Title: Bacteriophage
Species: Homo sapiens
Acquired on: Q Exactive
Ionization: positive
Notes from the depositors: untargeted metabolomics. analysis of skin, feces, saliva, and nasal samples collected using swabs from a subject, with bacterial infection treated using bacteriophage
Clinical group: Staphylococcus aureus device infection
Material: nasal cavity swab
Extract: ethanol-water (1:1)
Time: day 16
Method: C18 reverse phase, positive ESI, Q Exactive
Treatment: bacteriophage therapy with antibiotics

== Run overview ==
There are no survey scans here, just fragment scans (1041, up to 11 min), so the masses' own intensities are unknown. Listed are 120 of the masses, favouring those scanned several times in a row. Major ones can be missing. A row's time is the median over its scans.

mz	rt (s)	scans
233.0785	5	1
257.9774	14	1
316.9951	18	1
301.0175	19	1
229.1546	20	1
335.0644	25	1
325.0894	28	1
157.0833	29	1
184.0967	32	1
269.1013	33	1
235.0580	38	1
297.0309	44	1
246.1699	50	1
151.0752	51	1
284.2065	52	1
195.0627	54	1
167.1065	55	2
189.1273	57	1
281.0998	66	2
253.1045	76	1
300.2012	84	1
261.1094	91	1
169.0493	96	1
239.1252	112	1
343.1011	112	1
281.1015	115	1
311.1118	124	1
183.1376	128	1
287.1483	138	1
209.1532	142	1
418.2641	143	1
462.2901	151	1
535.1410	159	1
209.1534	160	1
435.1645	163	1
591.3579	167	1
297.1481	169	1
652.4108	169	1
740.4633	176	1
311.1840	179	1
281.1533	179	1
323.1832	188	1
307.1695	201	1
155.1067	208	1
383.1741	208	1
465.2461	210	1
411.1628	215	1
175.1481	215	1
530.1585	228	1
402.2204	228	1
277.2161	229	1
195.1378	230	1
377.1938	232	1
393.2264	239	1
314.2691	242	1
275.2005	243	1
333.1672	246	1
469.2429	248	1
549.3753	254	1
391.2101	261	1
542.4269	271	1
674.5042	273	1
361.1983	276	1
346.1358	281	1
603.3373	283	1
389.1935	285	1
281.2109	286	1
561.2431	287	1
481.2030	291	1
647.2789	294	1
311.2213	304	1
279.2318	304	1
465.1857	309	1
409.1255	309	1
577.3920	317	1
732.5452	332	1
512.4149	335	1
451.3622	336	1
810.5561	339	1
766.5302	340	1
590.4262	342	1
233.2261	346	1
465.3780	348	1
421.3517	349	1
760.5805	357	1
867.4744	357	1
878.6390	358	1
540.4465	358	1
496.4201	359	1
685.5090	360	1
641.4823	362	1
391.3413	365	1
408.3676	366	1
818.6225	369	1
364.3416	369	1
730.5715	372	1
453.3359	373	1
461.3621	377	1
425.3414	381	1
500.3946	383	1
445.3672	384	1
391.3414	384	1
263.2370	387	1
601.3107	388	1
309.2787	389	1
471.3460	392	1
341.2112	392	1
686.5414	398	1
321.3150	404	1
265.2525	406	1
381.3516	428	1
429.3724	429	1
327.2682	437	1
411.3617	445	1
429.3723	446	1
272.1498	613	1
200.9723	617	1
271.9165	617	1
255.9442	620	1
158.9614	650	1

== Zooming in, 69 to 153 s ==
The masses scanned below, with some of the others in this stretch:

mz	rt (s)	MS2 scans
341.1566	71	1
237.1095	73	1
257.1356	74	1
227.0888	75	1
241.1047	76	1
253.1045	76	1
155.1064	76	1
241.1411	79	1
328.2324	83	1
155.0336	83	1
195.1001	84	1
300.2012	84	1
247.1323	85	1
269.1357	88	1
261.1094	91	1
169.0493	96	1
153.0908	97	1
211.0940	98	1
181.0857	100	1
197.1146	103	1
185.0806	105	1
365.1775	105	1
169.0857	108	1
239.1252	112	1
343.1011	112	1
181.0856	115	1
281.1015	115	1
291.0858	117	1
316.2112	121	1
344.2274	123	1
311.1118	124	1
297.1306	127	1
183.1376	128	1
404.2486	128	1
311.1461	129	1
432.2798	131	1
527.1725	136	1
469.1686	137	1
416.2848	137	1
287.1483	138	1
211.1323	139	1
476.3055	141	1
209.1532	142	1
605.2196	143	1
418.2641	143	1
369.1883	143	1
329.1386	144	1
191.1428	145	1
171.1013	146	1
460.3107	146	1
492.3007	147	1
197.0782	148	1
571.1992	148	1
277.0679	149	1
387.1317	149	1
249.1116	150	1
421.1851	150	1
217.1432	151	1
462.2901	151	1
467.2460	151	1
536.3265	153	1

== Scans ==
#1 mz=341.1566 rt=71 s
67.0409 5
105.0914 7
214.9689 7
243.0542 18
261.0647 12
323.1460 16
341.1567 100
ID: Best ion formula, uncertain: C15H26NaO7+. This scan alone may not settle the call.

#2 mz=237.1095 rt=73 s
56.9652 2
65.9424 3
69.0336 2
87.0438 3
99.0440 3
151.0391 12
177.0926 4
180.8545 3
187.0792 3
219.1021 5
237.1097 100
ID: Best ion formula, uncertain: C11H18NaO4+. This scan alone may not settle the call.

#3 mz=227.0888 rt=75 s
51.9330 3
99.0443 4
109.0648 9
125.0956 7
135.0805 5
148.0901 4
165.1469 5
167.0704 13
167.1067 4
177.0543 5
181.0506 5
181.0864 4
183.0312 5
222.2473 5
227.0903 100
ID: Best ion formula, uncertain: C9H16NaO5+. This scan alone may not settle the call.

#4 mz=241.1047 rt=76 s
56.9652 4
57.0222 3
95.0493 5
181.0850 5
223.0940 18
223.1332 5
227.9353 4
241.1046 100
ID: Best ion formula, uncertain: C10H18NaO5+. Confidence 0.85.
Peak formulas, by exact mass:
m/z 95.0493 C6H7O+
m/z 181.0850 C10H13O3+
m/z 223.0940 C10H16NaO4+ (H2O lost)
m/z 241.1046 C10H18NaO5+ (precursor)

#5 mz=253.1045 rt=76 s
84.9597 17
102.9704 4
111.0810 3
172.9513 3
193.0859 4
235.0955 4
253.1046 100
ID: Reads as inorganic or metal-containing ion. Confidence 0.80.

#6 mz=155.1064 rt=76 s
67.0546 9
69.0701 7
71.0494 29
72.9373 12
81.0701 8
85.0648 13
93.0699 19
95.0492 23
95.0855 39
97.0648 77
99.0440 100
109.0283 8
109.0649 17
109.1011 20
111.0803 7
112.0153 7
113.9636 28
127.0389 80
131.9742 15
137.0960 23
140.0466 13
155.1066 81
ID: C9H15O2+; most likely C9H14O2 as [M+H]+. No structure assigned. Confidence 0.86.
Peak formulas, by exact mass:
m/z 67.0546 C5H7+ (C4H8O2 lost)
m/z 69.0701 C5H9+ (C4H6O2 lost)
m/z 71.0494 C4H7O+ (C5H8O lost)
m/z 81.0701 C6H9+ (C3H6O2 lost)
m/z 85.0648 C5H9O+ (C4H6O lost)
m/z 93.0699 C7H9+ (C2H6O2 lost)
m/z 95.0492 C6H7O+ (C3H8O lost)
m/z 95.0855 C7H11+ (C2H4O2 lost)
m/z 97.0648 C6H9O+ (C3H6O lost)
m/z 99.0440 C5H7O2+ (C4H8 lost)
m/z 109.0649 C7H9O+ (C2H6O lost)
m/z 109.1011 C8H13+ (CH2O2 lost)
m/z 111.0803 C7H11O+ (C2H4O lost)
m/z 137.0960 C9H13O+ (H2O lost)
m/z 155.1066 C9H15O2+ (precursor)

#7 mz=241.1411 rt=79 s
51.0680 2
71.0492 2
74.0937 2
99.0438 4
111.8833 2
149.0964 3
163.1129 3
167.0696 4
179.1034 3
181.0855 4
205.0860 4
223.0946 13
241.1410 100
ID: Low-mass fragments fit 71.0492 C4H7O+.

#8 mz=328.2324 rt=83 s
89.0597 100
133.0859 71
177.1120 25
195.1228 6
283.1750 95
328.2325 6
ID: Tentatively CCOCCOCCOCCOCCOCCOCCO (C14H30O7, [M+NH4]+). Confidence 0.63.
Peak formulas, by exact mass:
m/z 89.0597 C4H9O2+
m/z 133.0859 C6H13O3+
m/z 177.1120 C8H17O4+
m/z 195.1228 C8H19O5+
m/z 283.1750 C12H27O7+ (C2H7N lost)
m/z 328.2325 C14H34NO7+ (precursor)
Chance of each structure for C14H30O7 [M+NH4]+:
CCOCCOCCOCCOCCOCCOCCO (0.63)
something else (0.37)

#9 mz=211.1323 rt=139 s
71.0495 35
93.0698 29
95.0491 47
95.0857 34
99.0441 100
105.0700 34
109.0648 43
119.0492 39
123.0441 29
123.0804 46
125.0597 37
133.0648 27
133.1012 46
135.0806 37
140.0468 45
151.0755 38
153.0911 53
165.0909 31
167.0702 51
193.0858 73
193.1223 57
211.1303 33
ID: C12H19O3+; most likely C12H18O3 as [M+H]+. No structure assigned. Confidence 0.90.
Peak formulas, by exact mass:
m/z 71.0495 C4H7O+
m/z 93.0698 C7H9+
m/z 95.0491 C6H7O+
m/z 95.0857 C7H11+
m/z 99.0441 C5H7O2+
m/z 105.0700 C8H9+
m/z 109.0648 C7H9O+
m/z 123.0441 C7H7O2+ (C5H12O lost)
m/z 123.0804 C8H11O+ (C4H8O2 lost)
m/z 125.0597 C7H9O2+ (C5H10O lost)
m/z 133.0648 C9H9O+
m/z 133.1012 C10H13+ (C2H6O3 lost)
m/z 135.0806 C9H11O+ (C3H8O2 lost)
m/z 140.0468 C7H8O3+•
m/z 151.0755 C9H11O2+ (C3H8O lost)
m/z 153.0911 C9H13O2+ (C3H6O lost)
m/z 165.0909 C10H13O2+ (C2H6O lost)
m/z 167.0702 C9H11O3+ (C3H8 lost)
m/z 193.1223 C12H17O2+ (H2O lost)
m/z 211.1303 C12H19O3+ (precursor)

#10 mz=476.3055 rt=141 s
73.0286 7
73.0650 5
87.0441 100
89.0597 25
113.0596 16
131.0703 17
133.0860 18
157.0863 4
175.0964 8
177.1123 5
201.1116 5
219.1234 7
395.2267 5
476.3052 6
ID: [M+NH4]+ of C20H42O11, probably decaethylene glycol, OCCOCCOCCOCCOCCOCCOCCOCCOCCOCCO. Confidence 0.73.
Peak formulas, by exact mass:
m/z 73.0286 C3H5O2+
m/z 73.0650 C4H9O+
m/z 87.0441 C4H7O2+
m/z 89.0597 C4H9O2+ (*CCOCCO)
m/z 113.0596 C6H9O2+
m/z 131.0703 C6H11O3+
m/z 133.0860 C6H13O3+ (*CCOCCOCCO)
m/z 157.0863 C8H13O3+
m/z 175.0964 C8H15O4+
m/z 177.1123 C8H17O4+ (*CCOCCOCCOCCO)
m/z 201.1116 C10H17O4+
m/z 219.1234 C10H19O5+
m/z 395.2267 C18H35O9+
m/z 476.3052 C20H46NO11+ (precursor)
Chance of each structure for C20H42O11 [M+NH4]+:
decaethylene glycol, OCCOCCOCCOCCOCCOCCOCCOCCOCCOCCO (0.73)
COC(COCCOCCOCCOCCOCCOCCOCCOCCO)OC (0.03)
something else (0.24)

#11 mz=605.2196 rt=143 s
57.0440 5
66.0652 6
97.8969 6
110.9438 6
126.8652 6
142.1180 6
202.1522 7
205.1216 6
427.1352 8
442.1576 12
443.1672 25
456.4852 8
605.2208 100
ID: Composition C28H38NaO13+; not identified further.

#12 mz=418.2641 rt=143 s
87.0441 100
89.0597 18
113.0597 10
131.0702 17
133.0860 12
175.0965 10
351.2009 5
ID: Tentatively COC(O)COCCOCCOCCOCCOCCOCCOCCO or a related isomer (C17H36O10, [M+NH4]+). Confidence 0.51.
Peak formulas, by exact mass:
m/z 87.0441 C4H7O2+
m/z 89.0597 C4H9O2+
m/z 113.0597 C6H9O2+
m/z 131.0702 C6H11O3+
m/z 133.0860 C6H13O3+
m/z 175.0965 C8H15O4+
m/z 351.2009 C16H31O8+
Chance of each structure for C17H36O10 [M+NH4]+:
COC(O)COCCOCCOCCOCCOCCOCCOCCO (0.17)
something else (0.83)

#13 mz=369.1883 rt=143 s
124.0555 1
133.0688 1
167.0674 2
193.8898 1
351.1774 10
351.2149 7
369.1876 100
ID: Best ion formula, uncertain: C17H30NaO7+. Confidence 0.65.
Peak formulas, by exact mass:
m/z 167.0674 C7H12NaO3+
m/z 351.1774 C17H28NaO6+ (H2O lost)
m/z 369.1876 C17H30NaO7+ (precursor)

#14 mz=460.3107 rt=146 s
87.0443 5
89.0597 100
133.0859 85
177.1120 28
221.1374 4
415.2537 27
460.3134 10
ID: Tentatively PEG-10EO, CCOCCOCCOCCOCCOCCOCCOCCOCCOCCO (C20H42O10, [M+NH4]+). Confidence 0.55.
Peak formulas, by exact mass:
m/z 87.0443 C4H7O2+
m/z 89.0597 C4H9O2+
m/z 133.0859 C6H13O3+
m/z 177.1120 C8H17O4+
m/z 221.1374 C10H21O5+
m/z 415.2537 C18H39O10+ (C2H7N lost)
m/z 460.3134 C20H46NO10+ (precursor)
Chance of each structure for C20H42O10 [M+NH4]+:
PEG-10EO, CCOCCOCCOCCOCCOCCOCCOCCOCCOCCO (0.55)
something else (0.45)

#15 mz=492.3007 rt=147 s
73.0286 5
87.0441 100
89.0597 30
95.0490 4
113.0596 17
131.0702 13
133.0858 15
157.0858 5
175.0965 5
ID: Tentatively OCCOCCOCCOCCOCCOOCCOCCOCCOCCOCCO or a related isomer (C20H42O12, [M+NH4]+). Confidence 0.52.
Peak formulas, by exact mass:
m/z 73.0286 C3H5O2+
m/z 87.0441 C4H7O2+
m/z 89.0597 C4H9O2+
m/z 95.0490 C6H7O+
m/z 113.0596 C6H9O2+
m/z 131.0702 C6H11O3+
m/z 133.0858 C6H13O3+
m/z 157.0858 C8H13O3+
m/z 175.0965 C8H15O4+
Chance of each structure for C20H42O12 [M+NH4]+:
OCCOCCOCCOCCOCCOOCCOCCOCCOCCOCCO (0.20)
something else (0.80)

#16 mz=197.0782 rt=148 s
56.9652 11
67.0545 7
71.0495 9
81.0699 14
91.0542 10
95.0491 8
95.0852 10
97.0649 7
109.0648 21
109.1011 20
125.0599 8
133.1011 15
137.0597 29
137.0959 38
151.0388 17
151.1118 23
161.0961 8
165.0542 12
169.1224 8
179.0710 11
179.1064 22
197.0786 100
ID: Best ion formula, uncertain: C8H14NaO4+. This scan alone may not settle the call. Confidence 0.74.
Peak formulas, by exact mass:
m/z 67.0545 C5H7+
m/z 71.0495 C4H7O+
m/z 81.0699 C6H9+
m/z 91.0542 C7H7+
m/z 95.0491 C6H7O+
m/z 95.0852 C7H11+
m/z 97.0649 C6H9O+
m/z 109.0648 C7H9O+
m/z 125.0599 C7H9O2+
m/z 137.0597 C8H9O2+
m/z 197.0786 C8H14NaO4+ (precursor)

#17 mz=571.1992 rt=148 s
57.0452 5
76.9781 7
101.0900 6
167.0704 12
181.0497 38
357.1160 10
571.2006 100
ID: C24H36NaO14+; most likely C24H36O14 as [M+Na]+. No structure assigned. This scan alone may not settle the call. Confidence 0.77.
Peak formulas, by exact mass:
m/z 167.0704 C9H11O3+
m/z 181.0497 C9H9O4+
m/z 357.1160 C14H22NaO9+
m/z 571.2006 C24H36NaO14+ (precursor)

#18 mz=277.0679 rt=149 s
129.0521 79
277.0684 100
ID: Tentatively 2-[2-(2-hydroxyethoxy)ethoxycarbonyl]benzoic acid, O=C(O)c1ccccc1C(=O)OCCOCCO (C12H14O6, [M+Na]+). Confidence 0.62.
Peak formulas, by exact mass:
m/z 129.0521 C4H10NaO3+
m/z 277.0684 C12H14NaO6+ (precursor)
Chance of each structure for C12H14O6 [M+Na]+:
2-[2-(2-hydroxyethoxy)ethoxycarbonyl]benzoic acid, O=C(O)c1ccccc1C(=O)OCCOCCO (0.62)
something else (0.38)

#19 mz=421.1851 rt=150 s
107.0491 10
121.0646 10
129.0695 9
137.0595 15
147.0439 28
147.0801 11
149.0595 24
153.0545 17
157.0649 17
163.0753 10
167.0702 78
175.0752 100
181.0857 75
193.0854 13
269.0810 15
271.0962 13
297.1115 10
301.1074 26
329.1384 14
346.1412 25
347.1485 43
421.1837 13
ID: C22H29O8+; most likely C22H28O8 as [M+H]+. No structure assigned. Confidence 0.84.
Peak formulas, by exact mass:
m/z 107.0491 C7H7O+
m/z 121.0646 C8H9O+
m/z 129.0695 C10H9+
m/z 137.0595 C8H9O2+
m/z 147.0439 C9H7O2+
m/z 147.0801 C10H11O+
m/z 149.0595 C9H9O2+
m/z 153.0545 C8H9O3+
m/z 157.0649 C11H9O+
m/z 163.0753 C10H11O2+
m/z 167.0702 C9H11O3+
m/z 175.0752 C11H11O2+
m/z 181.0857 C10H13O3+
m/z 193.0854 C11H13O3+
m/z 271.0962 C16H15O4+
m/z 301.1074 C17H17O5+
m/z 329.1384 C19H21O5+ (C3H8O3 lost)
m/z 346.1412 C19H22O6+•
m/z 347.1485 C19H23O6+ (C3H6O2 lost)
m/z 421.1837 C22H29O8+ (precursor)

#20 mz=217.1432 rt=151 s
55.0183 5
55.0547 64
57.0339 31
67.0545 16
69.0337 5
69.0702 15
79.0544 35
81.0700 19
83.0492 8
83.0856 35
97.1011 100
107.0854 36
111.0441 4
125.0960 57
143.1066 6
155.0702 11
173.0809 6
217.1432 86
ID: A weak lead: MG 8:0;O, C11H22O5, [M+H-H2O]+. Confidence 0.78.
Peak formulas, by exact mass:
m/z 55.0183 C3H3O+
m/z 55.0547 C4H7+
m/z 57.0339 C3H5O+
m/z 67.0545 C5H7+
m/z 69.0337 C4H5O+
m/z 69.0702 C5H9+
m/z 79.0544 C6H7+
m/z 81.0700 C6H9+
m/z 83.0492 C5H7O+
m/z 83.0856 C6H11+
m/z 97.1011 C7H13+
m/z 107.0854 C8H11+
m/z 111.0441 C6H7O2+
m/z 125.0960 C8H13O+ (C3H8O3 lost)
m/z 143.1066 C8H15O2+ (C3H6O2 lost)
m/z 155.0702 C8H11O3+
m/z 173.0809 C8H13O4+ (C3H8 lost)
m/z 217.1432 C11H21O4+ (precursor)

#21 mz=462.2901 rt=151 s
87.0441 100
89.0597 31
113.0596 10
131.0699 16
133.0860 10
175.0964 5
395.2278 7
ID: C19H44NO11+; most likely C19H40O11 as [M+NH4]+. No structure assigned. Confidence 0.75.
Peak formulas, by exact mass:
m/z 87.0441 C4H7O2+
m/z 89.0597 C4H9O2+
m/z 113.0596 C6H9O2+
m/z 131.0699 C6H11O3+
m/z 133.0860 C6H13O3+
m/z 175.0964 C8H15O4+
m/z 395.2278 C18H35O9+
Chance of each structure for C19H40O11 [M+NH4]+:
COC(O)COCCOCCOCCOCCOCCOCCOCCOCCO (0.18)
OCCOCCOCCOCCOCCOCCOCCOCCOCCOCO (0.05)
something else (0.77)

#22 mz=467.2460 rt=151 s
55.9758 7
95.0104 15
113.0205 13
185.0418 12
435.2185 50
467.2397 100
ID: Appears at about the same time as scan 21, and the two masses fit one molecule, C19H40O11, as [M+NH4]+ there and [M+Na]+ here. From this scan alone: Candidate ion formulas, none certain: C19H40NaO11+ 0.20.

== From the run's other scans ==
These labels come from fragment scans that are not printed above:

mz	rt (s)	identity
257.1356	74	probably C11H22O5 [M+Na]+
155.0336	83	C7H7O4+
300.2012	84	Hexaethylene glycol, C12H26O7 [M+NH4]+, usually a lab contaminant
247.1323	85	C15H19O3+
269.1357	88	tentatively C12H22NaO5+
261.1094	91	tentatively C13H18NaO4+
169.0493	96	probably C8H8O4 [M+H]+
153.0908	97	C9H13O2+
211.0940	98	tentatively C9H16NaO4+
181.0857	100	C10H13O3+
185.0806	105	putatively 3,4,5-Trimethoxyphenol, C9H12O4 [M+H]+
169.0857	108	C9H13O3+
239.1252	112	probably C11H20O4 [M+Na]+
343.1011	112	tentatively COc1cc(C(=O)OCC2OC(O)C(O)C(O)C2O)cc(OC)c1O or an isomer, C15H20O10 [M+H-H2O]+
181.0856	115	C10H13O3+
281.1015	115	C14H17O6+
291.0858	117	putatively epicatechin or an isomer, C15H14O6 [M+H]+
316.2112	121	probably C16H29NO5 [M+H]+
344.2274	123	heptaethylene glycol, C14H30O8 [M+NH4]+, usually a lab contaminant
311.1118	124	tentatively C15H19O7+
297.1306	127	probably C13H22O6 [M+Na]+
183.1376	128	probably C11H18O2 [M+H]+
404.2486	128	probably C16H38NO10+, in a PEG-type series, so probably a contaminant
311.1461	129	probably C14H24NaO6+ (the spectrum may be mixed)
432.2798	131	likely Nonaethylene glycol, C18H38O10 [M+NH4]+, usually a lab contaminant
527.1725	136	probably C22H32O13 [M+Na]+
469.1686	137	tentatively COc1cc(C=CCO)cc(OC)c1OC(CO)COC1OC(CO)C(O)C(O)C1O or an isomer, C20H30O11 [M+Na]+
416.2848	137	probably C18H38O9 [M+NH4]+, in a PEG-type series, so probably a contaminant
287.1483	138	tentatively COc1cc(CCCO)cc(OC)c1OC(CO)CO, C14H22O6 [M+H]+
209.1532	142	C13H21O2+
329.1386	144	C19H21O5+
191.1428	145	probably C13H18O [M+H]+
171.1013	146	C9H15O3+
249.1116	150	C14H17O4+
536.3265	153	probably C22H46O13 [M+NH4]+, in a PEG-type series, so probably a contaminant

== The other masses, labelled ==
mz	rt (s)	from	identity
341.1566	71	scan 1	tentatively C15H26NaO7+
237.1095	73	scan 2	tentatively C11H18NaO4+
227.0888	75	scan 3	tentatively C9H16NaO5+
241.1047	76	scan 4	tentatively C10H18NaO5+
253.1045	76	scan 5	probably an inorganic or metal-containing ion
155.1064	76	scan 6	probably C9H14O2 [M+H]+
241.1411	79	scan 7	unknown
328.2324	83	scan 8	tentatively CCOCCOCCOCCOCCOCCOCCO, C14H30O7 [M+NH4]+, usually a lab contaminant
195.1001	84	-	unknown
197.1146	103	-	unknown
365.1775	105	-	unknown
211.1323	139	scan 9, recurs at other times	probably C12H18O3 [M+H]+ (perhaps background, or a peak's tail)
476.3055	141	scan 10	likely decaethylene glycol, C20H42O11 [M+NH4]+, usually a lab contaminant
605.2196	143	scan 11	probably C28H38NaO13+
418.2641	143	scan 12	tentatively COC(O)COCCOCCOCCOCCOCCOCCOCCO or an isomer, C17H36O10 [M+NH4]+, usually a lab contaminant
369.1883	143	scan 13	tentatively C17H30NaO7+
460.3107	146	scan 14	tentatively PEG-10EO, C20H42O10 [M+NH4]+, usually a lab contaminant
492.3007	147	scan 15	tentatively OCCOCCOCCOCCOCCOOCCOCCOCCOCCOCCO or an isomer, C20H42O12 [M+NH4]+, usually a lab contaminant
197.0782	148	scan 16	tentatively C8H14NaO4+
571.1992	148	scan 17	probably C24H36O14 [M+Na]+
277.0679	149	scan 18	tentatively 2-[2-(2-hydroxyethoxy)ethoxycarbonyl]benzoic acid, C12H14O6 [M+Na]+, usually a lab contaminant
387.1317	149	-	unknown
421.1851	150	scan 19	probably C22H28O8 [M+H]+
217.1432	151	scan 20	tentatively MG 8:0;O, C11H22O5 [M+H-H2O]+
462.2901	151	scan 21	probably C19H40O11 [M+NH4]+
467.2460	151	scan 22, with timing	probably [M+Na]+ of the molecule that gives 462.2901 (C19H40O11)

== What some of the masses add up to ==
- At 151 s, 2 masses probably come from one molecule, C19H40O11: 462.2901 [M+NH4]+ and 467.2460 [M+Na]+.